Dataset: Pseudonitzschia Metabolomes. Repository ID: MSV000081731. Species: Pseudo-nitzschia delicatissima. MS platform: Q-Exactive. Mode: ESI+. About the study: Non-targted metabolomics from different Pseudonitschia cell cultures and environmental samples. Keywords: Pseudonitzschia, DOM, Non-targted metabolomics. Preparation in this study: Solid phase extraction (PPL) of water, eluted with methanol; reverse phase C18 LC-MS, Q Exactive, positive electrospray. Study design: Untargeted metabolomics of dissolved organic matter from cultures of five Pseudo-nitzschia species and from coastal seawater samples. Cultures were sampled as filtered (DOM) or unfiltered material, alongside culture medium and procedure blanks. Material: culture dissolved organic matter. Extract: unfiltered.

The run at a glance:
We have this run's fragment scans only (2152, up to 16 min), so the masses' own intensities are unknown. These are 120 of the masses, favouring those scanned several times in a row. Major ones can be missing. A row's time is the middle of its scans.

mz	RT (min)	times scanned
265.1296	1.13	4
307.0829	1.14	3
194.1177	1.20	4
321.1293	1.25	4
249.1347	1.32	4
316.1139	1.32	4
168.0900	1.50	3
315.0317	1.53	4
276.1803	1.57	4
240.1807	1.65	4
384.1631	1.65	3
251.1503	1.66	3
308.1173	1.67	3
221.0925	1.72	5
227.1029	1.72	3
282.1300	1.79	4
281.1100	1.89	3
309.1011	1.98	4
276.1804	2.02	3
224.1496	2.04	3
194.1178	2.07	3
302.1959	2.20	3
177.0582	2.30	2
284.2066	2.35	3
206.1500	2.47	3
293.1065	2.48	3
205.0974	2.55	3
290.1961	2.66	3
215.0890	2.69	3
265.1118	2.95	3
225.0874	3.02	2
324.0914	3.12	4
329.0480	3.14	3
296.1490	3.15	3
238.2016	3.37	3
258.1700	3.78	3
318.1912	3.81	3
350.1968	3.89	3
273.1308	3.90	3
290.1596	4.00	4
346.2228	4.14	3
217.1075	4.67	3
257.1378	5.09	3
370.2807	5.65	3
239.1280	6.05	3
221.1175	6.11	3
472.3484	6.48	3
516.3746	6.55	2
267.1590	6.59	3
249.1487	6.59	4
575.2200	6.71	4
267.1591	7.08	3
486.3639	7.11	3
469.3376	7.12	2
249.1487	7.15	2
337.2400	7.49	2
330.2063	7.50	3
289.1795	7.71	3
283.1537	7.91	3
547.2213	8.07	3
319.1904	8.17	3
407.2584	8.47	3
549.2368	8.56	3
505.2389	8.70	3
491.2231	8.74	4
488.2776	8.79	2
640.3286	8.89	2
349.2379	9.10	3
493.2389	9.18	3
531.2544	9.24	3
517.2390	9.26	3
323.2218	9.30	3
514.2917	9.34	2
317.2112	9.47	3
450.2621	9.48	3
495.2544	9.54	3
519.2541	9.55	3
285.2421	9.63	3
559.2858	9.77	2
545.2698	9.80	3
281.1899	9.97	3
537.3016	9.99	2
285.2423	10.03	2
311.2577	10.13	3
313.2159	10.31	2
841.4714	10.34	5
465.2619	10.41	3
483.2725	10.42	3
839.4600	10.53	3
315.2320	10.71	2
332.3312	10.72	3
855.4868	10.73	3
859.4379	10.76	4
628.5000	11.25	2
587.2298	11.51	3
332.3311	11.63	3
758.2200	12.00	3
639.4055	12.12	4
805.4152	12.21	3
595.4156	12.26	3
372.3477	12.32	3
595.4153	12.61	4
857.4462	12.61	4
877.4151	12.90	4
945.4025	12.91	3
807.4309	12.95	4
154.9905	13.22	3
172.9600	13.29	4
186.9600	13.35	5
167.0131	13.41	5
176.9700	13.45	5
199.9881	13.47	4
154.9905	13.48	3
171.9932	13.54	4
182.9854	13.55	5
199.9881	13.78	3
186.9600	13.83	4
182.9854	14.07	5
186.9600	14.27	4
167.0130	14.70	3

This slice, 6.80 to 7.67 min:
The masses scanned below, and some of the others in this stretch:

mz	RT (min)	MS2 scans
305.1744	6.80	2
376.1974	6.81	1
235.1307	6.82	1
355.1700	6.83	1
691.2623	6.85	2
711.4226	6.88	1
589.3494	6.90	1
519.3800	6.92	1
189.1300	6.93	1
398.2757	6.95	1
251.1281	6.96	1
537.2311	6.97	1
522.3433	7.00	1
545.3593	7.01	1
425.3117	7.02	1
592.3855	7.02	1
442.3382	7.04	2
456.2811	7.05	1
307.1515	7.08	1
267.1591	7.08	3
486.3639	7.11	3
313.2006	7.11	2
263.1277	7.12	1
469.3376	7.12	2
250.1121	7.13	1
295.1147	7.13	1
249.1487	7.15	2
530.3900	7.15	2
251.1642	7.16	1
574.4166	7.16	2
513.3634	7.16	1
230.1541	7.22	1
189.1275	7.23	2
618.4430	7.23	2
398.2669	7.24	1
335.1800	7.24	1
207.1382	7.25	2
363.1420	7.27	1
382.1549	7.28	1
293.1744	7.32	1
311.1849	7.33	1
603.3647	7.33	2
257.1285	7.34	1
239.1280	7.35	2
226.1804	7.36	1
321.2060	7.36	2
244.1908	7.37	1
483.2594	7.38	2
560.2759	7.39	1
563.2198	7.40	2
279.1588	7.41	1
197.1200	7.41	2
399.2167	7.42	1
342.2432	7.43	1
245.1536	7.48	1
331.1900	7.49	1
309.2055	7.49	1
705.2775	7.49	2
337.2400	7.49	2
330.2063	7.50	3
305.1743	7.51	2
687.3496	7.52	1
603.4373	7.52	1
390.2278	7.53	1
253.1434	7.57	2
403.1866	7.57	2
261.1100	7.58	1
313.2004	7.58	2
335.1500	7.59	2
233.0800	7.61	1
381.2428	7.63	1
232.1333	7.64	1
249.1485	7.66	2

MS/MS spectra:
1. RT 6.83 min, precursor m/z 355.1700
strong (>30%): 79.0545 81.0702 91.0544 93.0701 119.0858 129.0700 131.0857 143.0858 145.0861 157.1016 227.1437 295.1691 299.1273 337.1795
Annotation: Ion formula probably C20H28KO3+. Estimated probability 0.70.
Peak assignments: m/z 79.0545 C6H7+; m/z 81.0702 C6H9+; m/z 91.0544 C7H7+; m/z 93.0701 C7H9+; m/z 119.0858 C9H11+; m/z 129.0700 C10H9+; m/z 131.0857 C10H11+; m/z 143.0858 C11H11+; m/z 145.0861 C7H13O3+; m/z 157.1016 C12H13+; m/z 227.1437 C16H19O+

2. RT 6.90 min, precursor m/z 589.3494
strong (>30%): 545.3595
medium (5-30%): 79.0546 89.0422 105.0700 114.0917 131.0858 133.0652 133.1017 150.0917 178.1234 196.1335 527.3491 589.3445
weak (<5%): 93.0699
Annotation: Ion formula probably C32H49N2O8+. Estimated probability 0.79.
Peak assignments: m/z 79.0546 C6H7+; m/z 93.0699 C7H9+; m/z 105.0700 C8H9+; m/z 114.0917 C6H12NO+; m/z 131.0858 C10H11+; m/z 133.0652 C9H9O+; m/z 133.1017 C10H13+; m/z 150.0917 C9H12NO+; m/z 178.1234 C11H16NO+; m/z 196.1335 C11H18NO2+; m/z 527.3491 C31H47N2O5+; m/z 545.3595 C31H49N2O6+; m/z 589.3445 C32H49N2O8+ (precursor)

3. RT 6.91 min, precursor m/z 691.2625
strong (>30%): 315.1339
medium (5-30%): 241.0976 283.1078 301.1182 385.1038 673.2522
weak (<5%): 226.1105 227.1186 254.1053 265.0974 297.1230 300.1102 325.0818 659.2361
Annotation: Ion formula probably C35H39N4O11+. Estimated probability 0.67.
Peak assignments: m/z 241.0976 C14H13N2O2+; m/z 283.1078 C16H15N2O3+; m/z 297.1230 C17H17N2O3+; m/z 301.1182 C16H17N2O4+; m/z 315.1339 C17H19N2O4+; m/z 385.1038 C19H17N2O7+; m/z 673.2522 C35H37N4O10+

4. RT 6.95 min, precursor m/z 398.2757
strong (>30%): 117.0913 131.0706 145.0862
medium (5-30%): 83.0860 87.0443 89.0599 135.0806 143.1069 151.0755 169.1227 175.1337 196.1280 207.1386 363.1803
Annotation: Ion C18H40NO8+, likely [M+NH4]+ of C18H36O8; structure open. Estimated probability 0.88.
Peak assignments: m/z 83.0860 C6H11+; m/z 87.0443 C4H7O2+; m/z 89.0599 C4H9O2+; m/z 117.0913 C6H13O2+; m/z 131.0706 C6H11O3+; m/z 135.0806 C9H11O+; m/z 143.1069 C8H15O2+; m/z 145.0862 C7H13O3+; m/z 151.0755 C9H11O2+; m/z 169.1227 C10H17O2+; m/z 175.1337 C9H19O3+; m/z 207.1386 C13H19O2+

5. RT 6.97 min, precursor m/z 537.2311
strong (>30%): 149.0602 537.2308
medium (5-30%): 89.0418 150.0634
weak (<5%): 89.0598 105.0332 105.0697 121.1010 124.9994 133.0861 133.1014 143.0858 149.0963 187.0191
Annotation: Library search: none. No confident formula. Low-mass fragments fit 149.0963 C10H13O+, 105.0697 C8H9+, 89.0598 C4H9O2+.

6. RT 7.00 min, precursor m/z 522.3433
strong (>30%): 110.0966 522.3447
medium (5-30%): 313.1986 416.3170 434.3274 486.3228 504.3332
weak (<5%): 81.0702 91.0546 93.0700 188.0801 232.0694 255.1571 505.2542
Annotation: Ion C29H48NO7+, likely [M+H]+ of C29H47NO7; structure open. This scan alone may not settle the call. Estimated probability 0.76.
Peak assignments: m/z 81.0702 C6H9+; m/z 93.0700 C7H9+; m/z 110.0966 C7H12N+; m/z 416.3170 C26H42NO3+; m/z 434.3274 C26H44NO4+; m/z 486.3228 C29H44NO5+; m/z 504.3332 C29H46NO6+; m/z 522.3447 C29H48NO7+ (precursor)

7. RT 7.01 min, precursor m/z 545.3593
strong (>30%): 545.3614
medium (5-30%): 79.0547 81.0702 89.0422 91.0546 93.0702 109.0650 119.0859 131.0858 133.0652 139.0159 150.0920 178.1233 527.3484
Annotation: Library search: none. No confident formula. Losses from the precursor: H2O to 527.3484. Low-mass fragments fit 150.0920 C9H12NO+, 131.0858 C10H11+, 119.0859 C9H11+, 109.0650 C7H9O+, 93.0702 C7H9+, 91.0546 C7H7+, 81.0702 C6H9+, 79.0547 C6H7+. Often a marker: 91.0546 (benzyl or tropylium); isomers are possible.

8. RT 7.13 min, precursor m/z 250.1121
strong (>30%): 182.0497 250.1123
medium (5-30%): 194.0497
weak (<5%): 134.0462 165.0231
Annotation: [M+H]+ of C11H15N5S; best candidate, uncertain: N-(3-methylbut-2-enyl)-2-methylsulfanyl-7H-purin-6-amine, CSc1nc(NCC=C(C)C)c2[nH]cnc2n1. Estimated probability 0.61.
Peak assignments: m/z 134.0462 C5H4N5+; m/z 182.0497 C6H8N5S+; m/z 194.0497 C7H8N5S+; m/z 250.1123 C11H16N5S+ (precursor)
Candidates for C11H15N5S [M+H]+, with the chance of each: 61% N-(3-methylbut-2-enyl)-2-methylsulfanyl-7H-purin-6-amine, CSc1nc(NCC=C(C)C)c2[nH]cnc2n1; 39% not listed

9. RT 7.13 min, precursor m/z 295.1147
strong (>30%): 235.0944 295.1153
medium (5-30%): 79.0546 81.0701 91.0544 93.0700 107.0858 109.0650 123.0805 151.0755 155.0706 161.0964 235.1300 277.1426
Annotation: Ion formula probably C13H20NaO6+. This ion alone may not settle the call. Estimated probability 0.58.
Peak assignments: m/z 79.0546 C6H7+; m/z 81.0701 C6H9+; m/z 91.0544 C7H7+; m/z 93.0700 C7H9+; m/z 107.0858 C8H11+; m/z 109.0650 C7H9O+; m/z 123.0805 C8H11O+; m/z 151.0755 C9H11O2+; m/z 155.0706 C8H11O3+; m/z 161.0964 C11H13O+; m/z 235.0944 C11H16NaO4+; m/z 295.1153 C13H20NaO6+ (precursor)

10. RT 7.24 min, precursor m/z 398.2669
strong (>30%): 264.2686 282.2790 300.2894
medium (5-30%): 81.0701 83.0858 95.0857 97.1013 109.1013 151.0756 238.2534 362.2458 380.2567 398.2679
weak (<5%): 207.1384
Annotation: Probably SPBP 18:0;O3, C18H40NO6P, as [M+H]+. Estimated probability 0.86.
Peak assignments: m/z 81.0701 C6H9+; m/z 83.0858 C6H11+; m/z 95.0857 C7H11+; m/z 97.1013 C7H13+; m/z 109.1013 C8H13+; m/z 151.0756 C9H11O2+; m/z 207.1384 C13H19O2+; m/z 238.2534 C16H32N+; m/z 300.2894 C18H38NO2+; m/z 362.2458 C18H37NO4P+; m/z 380.2567 C18H39NO5P+; m/z 398.2679 C18H41NO6P+ (precursor)

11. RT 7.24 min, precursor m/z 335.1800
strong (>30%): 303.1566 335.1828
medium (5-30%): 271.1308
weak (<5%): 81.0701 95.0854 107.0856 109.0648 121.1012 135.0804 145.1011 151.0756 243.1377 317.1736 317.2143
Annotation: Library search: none. No confident formula. Low-mass fragments fit 121.1012 C9H13+, 107.0856 C8H11+.

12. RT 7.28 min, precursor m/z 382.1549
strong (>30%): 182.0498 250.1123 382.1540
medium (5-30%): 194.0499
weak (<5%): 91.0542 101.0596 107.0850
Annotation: [M+H]+ of C16H23N5O4S, probably CSc1nc(NCC=C(C)C)c2ncn(C3OC(CO)C(O)C3O)c2n1. Estimated probability 0.74. Likely class: Purine nucleosides.
Peak assignments: m/z 182.0498 C6H8N5S+; m/z 194.0499 C7H8N5S+; m/z 250.1123 C11H16N5S+ from *n1cnc2c(NCC=C(C)C)nc(SC)nc21; m/z 382.1540 C16H24N5O4S+ (precursor)
Candidates for C16H23N5O4S [M+H]+, with the chance of each: 74% CSc1nc(NCC=C(C)C)c2ncn(C3OC(CO)C(O)C3O)c2n1; 26% not listed

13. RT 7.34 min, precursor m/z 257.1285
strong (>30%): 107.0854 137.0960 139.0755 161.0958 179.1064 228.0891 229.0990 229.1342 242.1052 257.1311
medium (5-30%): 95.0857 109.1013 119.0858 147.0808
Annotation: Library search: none. Formula candidates: C15H17N2O2+, score 0.83. The first would be C15H16N2O2 as [M+H]+. Assuming C15H17N2O2+: peaks explained: 229.1342 C14H17N2O+, 179.1064 C11H15O2+, 161.0958 C11H13O+, 147.0808 C10H11O+, 139.0755 C8H11O2+, 137.0960 C9H13O+, 119.0858 C9H11+, 109.1013 C8H13+, 107.0854 C8H11+, 95.0857 C7H11+. Losses from the precursor: CO to 229.1342.

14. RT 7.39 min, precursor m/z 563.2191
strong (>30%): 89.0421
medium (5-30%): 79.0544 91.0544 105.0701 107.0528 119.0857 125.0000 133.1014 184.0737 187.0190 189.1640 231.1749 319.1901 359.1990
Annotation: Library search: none. Formula candidates: C29H36N2NaO6S+, score 0.21. Low-mass fragments fit 133.1014 C10H13+, 119.0857 C9H11+, 105.0701 C8H9+, 91.0544 C7H7+, 79.0544 C6H7+.

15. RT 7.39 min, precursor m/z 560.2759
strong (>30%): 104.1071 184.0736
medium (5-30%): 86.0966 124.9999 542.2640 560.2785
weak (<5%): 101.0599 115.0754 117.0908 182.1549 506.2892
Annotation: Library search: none. No confident formula. Low-mass fragments fit 104.1071 C5H14NO+, 86.0966 C5H12N+. Often a marker: 104.1071 (choline); isomers are possible.

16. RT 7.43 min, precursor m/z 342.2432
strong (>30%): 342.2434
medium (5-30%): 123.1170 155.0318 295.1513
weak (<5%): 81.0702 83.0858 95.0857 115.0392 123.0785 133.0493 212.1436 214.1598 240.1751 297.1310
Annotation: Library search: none. No confident formula. Low-mass fragments fit 123.1170 C9H15+, 83.0858 C6H11+, 81.0702 C6H9+.

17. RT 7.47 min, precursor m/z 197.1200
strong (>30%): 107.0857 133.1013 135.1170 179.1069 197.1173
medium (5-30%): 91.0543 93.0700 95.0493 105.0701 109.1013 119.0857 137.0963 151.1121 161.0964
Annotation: Ion C11H17O3+, likely [M+H]+ of C11H16O3; structure open. Estimated probability 0.86.
Peak assignments: m/z 91.0543 C7H7+; m/z 93.0700 C7H9+; m/z 95.0493 C6H7O+; m/z 105.0701 C8H9+; m/z 107.0857 C8H11+; m/z 109.1013 C8H13+; m/z 119.0857 C9H11+; m/z 133.1013 C10H13+; m/z 135.1170 C10H15+; m/z 137.0963 C9H13O+; m/z 151.1121 C10H15O+; m/z 161.0964 C11H13O+; m/z 179.1069 C11H15O2+; m/z 197.1173 C11H17O3+ (precursor)
Candidates for C11H16O3 [M+H]+, with the chance of each: 29% Loliolide, CC1(C)CC(O)CC2(C)OC(=O)C=C12; 71% not listed

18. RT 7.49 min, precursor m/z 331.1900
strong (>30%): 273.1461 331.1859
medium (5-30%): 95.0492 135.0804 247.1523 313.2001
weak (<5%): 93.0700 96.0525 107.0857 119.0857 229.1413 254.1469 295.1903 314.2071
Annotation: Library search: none. No confident formula. Low-mass fragments fit 135.0804 C9H11O+, 95.0492 C6H7O+.

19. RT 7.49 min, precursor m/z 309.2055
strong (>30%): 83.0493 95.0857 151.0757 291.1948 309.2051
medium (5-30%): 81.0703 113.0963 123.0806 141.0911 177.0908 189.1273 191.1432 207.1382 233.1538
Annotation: Ion formula C18H29O4+; adduct and structure open. Estimated probability 0.98.
Peak assignments: m/z 81.0703 C6H9+; m/z 83.0493 C5H7O+; m/z 95.0857 C7H11+; m/z 113.0963 C7H13O+; m/z 123.0806 C8H11O+; m/z 141.0911 C8H13O2+; m/z 151.0757 C9H11O2+; m/z 177.0908 C11H13O2+; m/z 189.1273 C13H17O+; m/z 191.1432 C13H19O+; m/z 207.1382 C13H19O2+; m/z 233.1538 C15H21O2+; m/z 291.1948 C18H27O3+; m/z 309.2051 C18H29O4+ (precursor)

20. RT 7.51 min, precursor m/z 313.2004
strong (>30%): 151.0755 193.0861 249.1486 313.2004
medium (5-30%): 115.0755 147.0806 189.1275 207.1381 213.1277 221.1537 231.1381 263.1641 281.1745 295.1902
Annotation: Ion C17H29O5+, likely [M+H]+ of C17H28O5; structure open. Estimated probability 0.83.
Peak assignments: m/z 115.0755 C6H11O2+; m/z 147.0806 C10H11O+; m/z 151.0755 C9H11O2+; m/z 207.1381 C13H19O2+; m/z 213.1277 C15H17O+; m/z 221.1537 C14H21O2+; m/z 231.1381 C15H19O2+; m/z 249.1486 C15H21O3+; m/z 263.1641 C16H23O3+; m/z 281.1745 C16H25O4+; m/z 295.1902 C17H27O4+; m/z 313.2004 C17H29O5+ (precursor)
Candidates for C17H28O5 [M+H]+, with the chance of each: 11% Arteether, CCOC1OC2OC3(C)CCC4C(C)CCC(C1C)C24OO3; 10% methyl 9-(2-methoxy-3,4-dimethyl-5-oxofuran-2-yl)nonanoate, COC(=O)CCCCCCCCC1(OC)OC(=O)C(C)=C1C; 79% not listed

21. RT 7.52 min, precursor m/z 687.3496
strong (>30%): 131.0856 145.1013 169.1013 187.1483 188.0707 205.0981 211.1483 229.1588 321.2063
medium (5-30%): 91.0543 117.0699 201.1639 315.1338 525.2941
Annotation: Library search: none. Formula candidates: C36H51N2O11+, score 0.25. Low-mass fragments fit 169.1013 C13H13+, 145.1013 C11H13+, 131.0856 C10H11+, 117.0699 C9H9+, 91.0543 C7H7+. Often a marker: 91.0543 (benzyl or tropylium); isomers are possible.

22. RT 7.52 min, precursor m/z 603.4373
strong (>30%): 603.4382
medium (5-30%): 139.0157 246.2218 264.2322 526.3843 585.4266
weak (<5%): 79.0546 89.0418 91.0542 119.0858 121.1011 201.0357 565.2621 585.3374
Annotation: Ion formula C35H59N2O6+; adduct and structure open. Estimated probability 0.96.
Peak assignments: m/z 79.0546 C6H7+; m/z 91.0542 C7H7+; m/z 119.0858 C9H11+; m/z 121.1011 C9H13+; m/z 246.2218 C17H28N+; m/z 264.2322 C17H30NO+; m/z 585.4266 C35H57N2O5+; m/z 603.4382 C35H59N2O6+ (precursor)

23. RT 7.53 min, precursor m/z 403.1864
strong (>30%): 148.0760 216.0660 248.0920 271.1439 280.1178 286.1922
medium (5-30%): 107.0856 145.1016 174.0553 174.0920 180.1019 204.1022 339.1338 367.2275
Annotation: Ion C21H27N2O6+, likely [M+H]+ of C21H26N2O6; structure open. Estimated probability 0.83.
Peak assignments: m/z 107.0856 C8H11+; m/z 145.1016 C11H13+; m/z 148.0760 C9H10NO+; m/z 174.0553 C10H8NO2+; m/z 174.0920 C11H12NO+; m/z 180.1019 C10H14NO2+; m/z 204.1022 C12H14NO2+; m/z 216.0660 C12H10NO3+; m/z 248.0920 C13H14NO4+; m/z 271.1439 C16H19N2O2+; m/z 280.1178 C14H18NO5+; m/z 286.1922 C19H26O2+•; m/z 339.1338 C19H19N2O4+

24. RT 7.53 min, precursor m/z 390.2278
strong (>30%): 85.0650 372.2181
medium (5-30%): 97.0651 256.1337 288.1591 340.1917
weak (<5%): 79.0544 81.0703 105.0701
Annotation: Ion formula C22H32NO5+; adduct and structure open. Estimated probability 1.00.
Peak assignments: m/z 85.0650 C5H9O+; m/z 97.0651 C6H9O+; m/z 256.1337 C16H18NO2+; m/z 288.1591 C17H22NO3+; m/z 340.1917 C21H26NO3+; m/z 372.2181 C22H30NO4+

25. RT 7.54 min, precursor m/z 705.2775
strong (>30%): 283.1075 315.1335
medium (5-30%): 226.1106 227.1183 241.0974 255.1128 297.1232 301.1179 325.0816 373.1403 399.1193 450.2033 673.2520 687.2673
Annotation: Ion C36H41N4O11+, likely [M+H]+ of C36H40N4O11; structure open. Estimated probability 0.85.
Peak assignments: m/z 227.1183 C14H15N2O+; m/z 241.0974 C14H13N2O2+; m/z 255.1128 C15H15N2O2+; m/z 283.1075 C16H15N2O3+; m/z 297.1232 C17H17N2O3+; m/z 301.1179 C16H17N2O4+; m/z 315.1335 C17H19N2O4+; m/z 325.0816 C17H13N2O5+; m/z 373.1403 C19H21N2O6+; m/z 399.1193 C20H19N2O7+; m/z 450.2033 C25H28N3O5+; m/z 673.2520 C35H37N4O10+; m/z 687.2673 C36H39N4O10+

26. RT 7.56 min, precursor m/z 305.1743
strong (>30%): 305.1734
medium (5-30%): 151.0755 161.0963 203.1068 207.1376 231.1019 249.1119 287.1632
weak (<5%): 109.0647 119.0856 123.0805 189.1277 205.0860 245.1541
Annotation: Ion formula C18H25O4+; adduct and structure open. Estimated probability 0.99.
Peak assignments: m/z 109.0647 C7H9O+; m/z 119.0856 C9H11+; m/z 123.0805 C8H11O+; m/z 151.0755 C9H11O2+; m/z 161.0963 C11H13O+; m/z 189.1277 C13H17O+; m/z 203.1068 C13H15O2+; m/z 205.0860 C12H13O3+; m/z 207.1376 C13H19O2+; m/z 231.1019 C14H15O3+; m/z 245.1541 C16H21O2+; m/z 249.1119 C14H17O4+; m/z 305.1734 C18H25O4+ (precursor)

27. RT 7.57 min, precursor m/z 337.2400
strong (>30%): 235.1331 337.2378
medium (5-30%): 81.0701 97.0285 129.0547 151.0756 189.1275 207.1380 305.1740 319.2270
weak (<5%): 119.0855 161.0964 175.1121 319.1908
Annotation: Ion formula probably C20H33O4+. Estimated probability 0.79.
Peak assignments: m/z 81.0701 C6H9+; m/z 97.0285 C5H5O2+; m/z 119.0855 C9H11+; m/z 129.0547 C6H9O3+; m/z 151.0756 C9H11O2+; m/z 161.0964 C11H13O+; m/z 175.1121 C12H15O+; m/z 189.1275 C13H17O+; m/z 207.1380 C13H19O2+; m/z 235.1331 C14H19O3+; m/z 319.2270 C20H31O3+; m/z 337.2378 C20H33O4+ (precursor)

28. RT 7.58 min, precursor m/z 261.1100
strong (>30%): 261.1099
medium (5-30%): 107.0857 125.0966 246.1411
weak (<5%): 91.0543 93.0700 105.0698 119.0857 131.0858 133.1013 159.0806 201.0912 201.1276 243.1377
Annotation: Ion C13H18NaO4+, likely [M+Na]+ of C13H18O4; structure open. This scan alone may not settle the call. Estimated probability 0.83.
Peak assignments: m/z 91.0543 C7H7+; m/z 93.0700 C7H9+; m/z 105.0698 C8H9+; m/z 107.0857 C8H11+; m/z 119.0857 C9H11+; m/z 125.0966 C8H13O+; m/z 131.0858 C10H11+; m/z 133.1013 C10H13+; m/z 159.0806 C11H11O+; m/z 201.0912 C13H13O2+; m/z 261.1099 C13H18NaO4+ (precursor)

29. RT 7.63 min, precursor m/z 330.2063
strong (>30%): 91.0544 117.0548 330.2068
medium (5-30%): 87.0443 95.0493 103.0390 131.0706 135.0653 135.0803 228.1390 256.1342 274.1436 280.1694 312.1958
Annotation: Ion formula C20H28NO3+; adduct and structure open. Estimated probability 0.99.
Peak assignments: m/z 87.0443 C4H7O2+; m/z 91.0544 C7H7+; m/z 95.0493 C6H7O+; m/z 103.0390 C4H7O3+; m/z 117.0548 C5H9O3+; m/z 131.0706 C6H11O3+; m/z 135.0803 C9H11O+; m/z 228.1390 C15H18NO+; m/z 256.1342 C16H18NO2+; m/z 274.1436 C16H20NO3+; m/z 280.1694 C19H22NO+; m/z 312.1958 C20H26NO2+; m/z 330.2068 C20H28NO3+ (precursor)

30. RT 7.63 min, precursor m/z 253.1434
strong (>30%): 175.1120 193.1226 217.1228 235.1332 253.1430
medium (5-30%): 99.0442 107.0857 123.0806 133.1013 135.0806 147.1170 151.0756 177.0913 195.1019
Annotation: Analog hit: artemisinin | CC1CCC2C(C)C(=O)OC3OC4(C)CCC1C32OO4 | [M+H-H2O]+ | delta -12.0000 | -C. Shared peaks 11, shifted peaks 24. That gives C14H21O4+. The formula is firmer than the structure.
Peak assignments: m/z 99.0442 C5H7O2+; m/z 107.0857 C8H11+; m/z 123.0806 C8H11O+; m/z 133.1013 C10H13+; m/z 135.0806 C9H11O+; m/z 147.1170 C11H15+; m/z 151.0756 C9H11O2+; m/z 175.1120 C12H15O+; m/z 177.0913 C11H13O2+; m/z 193.1226 C12H17O2+; m/z 195.1019 C11H15O3+; m/z 217.1228 C14H17O2+; m/z 235.1332 C14H19O3+; m/z 253.1430 C14H21O4+ (precursor)

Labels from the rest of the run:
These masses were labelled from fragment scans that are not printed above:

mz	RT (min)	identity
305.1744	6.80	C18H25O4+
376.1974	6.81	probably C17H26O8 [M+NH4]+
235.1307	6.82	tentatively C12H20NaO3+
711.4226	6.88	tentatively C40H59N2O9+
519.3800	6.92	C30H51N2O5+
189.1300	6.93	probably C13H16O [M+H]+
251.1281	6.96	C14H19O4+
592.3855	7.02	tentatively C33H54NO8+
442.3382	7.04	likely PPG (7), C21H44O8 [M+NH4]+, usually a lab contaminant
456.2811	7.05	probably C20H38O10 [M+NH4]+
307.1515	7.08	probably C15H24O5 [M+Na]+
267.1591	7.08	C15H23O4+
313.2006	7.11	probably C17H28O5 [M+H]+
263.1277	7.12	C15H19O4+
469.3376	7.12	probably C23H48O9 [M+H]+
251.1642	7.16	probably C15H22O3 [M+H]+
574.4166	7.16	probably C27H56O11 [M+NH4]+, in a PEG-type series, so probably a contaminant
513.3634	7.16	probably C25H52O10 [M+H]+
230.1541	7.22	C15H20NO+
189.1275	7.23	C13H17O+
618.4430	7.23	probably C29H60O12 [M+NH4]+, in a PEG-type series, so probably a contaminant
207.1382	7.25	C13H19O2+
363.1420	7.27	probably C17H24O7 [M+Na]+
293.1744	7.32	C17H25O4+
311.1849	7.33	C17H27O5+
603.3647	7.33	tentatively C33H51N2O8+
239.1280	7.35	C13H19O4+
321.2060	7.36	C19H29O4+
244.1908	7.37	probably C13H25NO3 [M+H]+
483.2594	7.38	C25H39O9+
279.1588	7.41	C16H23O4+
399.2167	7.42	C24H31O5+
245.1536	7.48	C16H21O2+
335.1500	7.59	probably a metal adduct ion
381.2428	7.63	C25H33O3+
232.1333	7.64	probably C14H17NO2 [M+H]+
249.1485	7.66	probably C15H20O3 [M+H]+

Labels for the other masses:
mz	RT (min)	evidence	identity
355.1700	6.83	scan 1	tentatively C20H28KO3+
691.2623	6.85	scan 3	tentatively C35H39N4O11+
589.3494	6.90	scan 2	tentatively C32H49N2O8+
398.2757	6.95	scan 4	probably C18H36O8 [M+NH4]+
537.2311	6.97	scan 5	unknown
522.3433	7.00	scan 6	probably C29H47NO7 [M+H]+
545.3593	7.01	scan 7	unknown
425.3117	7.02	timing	probably [M+H]+ of the molecule that gives 442.3382 (likely PPG (7)), usually a lab contaminant
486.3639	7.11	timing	probably [M+NH4]+ of the molecule that gives 469.3376 (C23H48O9)
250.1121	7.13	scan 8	tentatively N-(3-methylbut-2-enyl)-2-methylsulfanyl-7H-purin-6-amine, C11H15N5S [M+H]+
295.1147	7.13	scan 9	tentatively C13H20NaO6+
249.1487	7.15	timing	probably [M+H-2H2O]+ of the molecule that gives 307.1515 (C15H24O5)
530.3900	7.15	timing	probably [M+NH4]+ of the molecule that gives 513.3634 (C25H52O10)
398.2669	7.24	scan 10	likely SPBP 18:0;O3, C18H40NO6P [M+H]+
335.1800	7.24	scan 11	unknown
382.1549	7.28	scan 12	likely CSc1nc(NCC=C(C)C)c2ncn(C3OC(CO)C(O)C3O)c2n1, C16H23N5O4S [M+H]+
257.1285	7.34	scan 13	unknown
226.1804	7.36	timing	probably [M+H-H2O]+ of the molecule that gives 244.1908 (C13H25NO3)
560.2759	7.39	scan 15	unknown
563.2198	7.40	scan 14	unknown
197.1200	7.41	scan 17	probably C11H16O3 [M+H]+
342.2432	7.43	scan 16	unknown
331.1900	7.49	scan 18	unknown
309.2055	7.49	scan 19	C18H29O4+
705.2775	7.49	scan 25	probably C36H40N4O11 [M+H]+
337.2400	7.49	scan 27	tentatively C20H33O4+
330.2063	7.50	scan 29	C20H28NO3+
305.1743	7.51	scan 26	C18H25O4+
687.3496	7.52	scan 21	unknown
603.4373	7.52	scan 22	C35H59N2O6+
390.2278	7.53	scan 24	C22H32NO5+
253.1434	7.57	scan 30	C14H21O4+
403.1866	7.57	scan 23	probably C21H26N2O6 [M+H]+
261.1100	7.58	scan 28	probably C13H18O4 [M+Na]+
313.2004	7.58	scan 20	probably C17H28O5 [M+H]+
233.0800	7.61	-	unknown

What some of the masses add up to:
- At 7.04 min, 2 masses probably come from one molecule, likely PPG (7) (C21H44O8), usually a lab contaminant: 442.3382 [M+NH4]+ and 425.3117 [M+H]+.
- At 7.08 min, 2 masses probably come from one molecule, C15H24O5: 307.1515 [M+Na]+ and 249.1487 [M+H-2H2O]+.
- At 7.12 min, 2 masses probably come from one molecule, C23H48O9: 469.3376 [M+H]+ and 486.3639 [M+NH4]+.
- At 7.16 min, 2 masses probably come from one molecule, C25H52O10: 513.3634 [M+H]+ and 530.3900 [M+NH4]+.
- At 7.37 min, 2 masses probably come from one molecule, C13H25NO3: 244.1908 [M+H]+ and 226.1804 [M+H-H2O]+.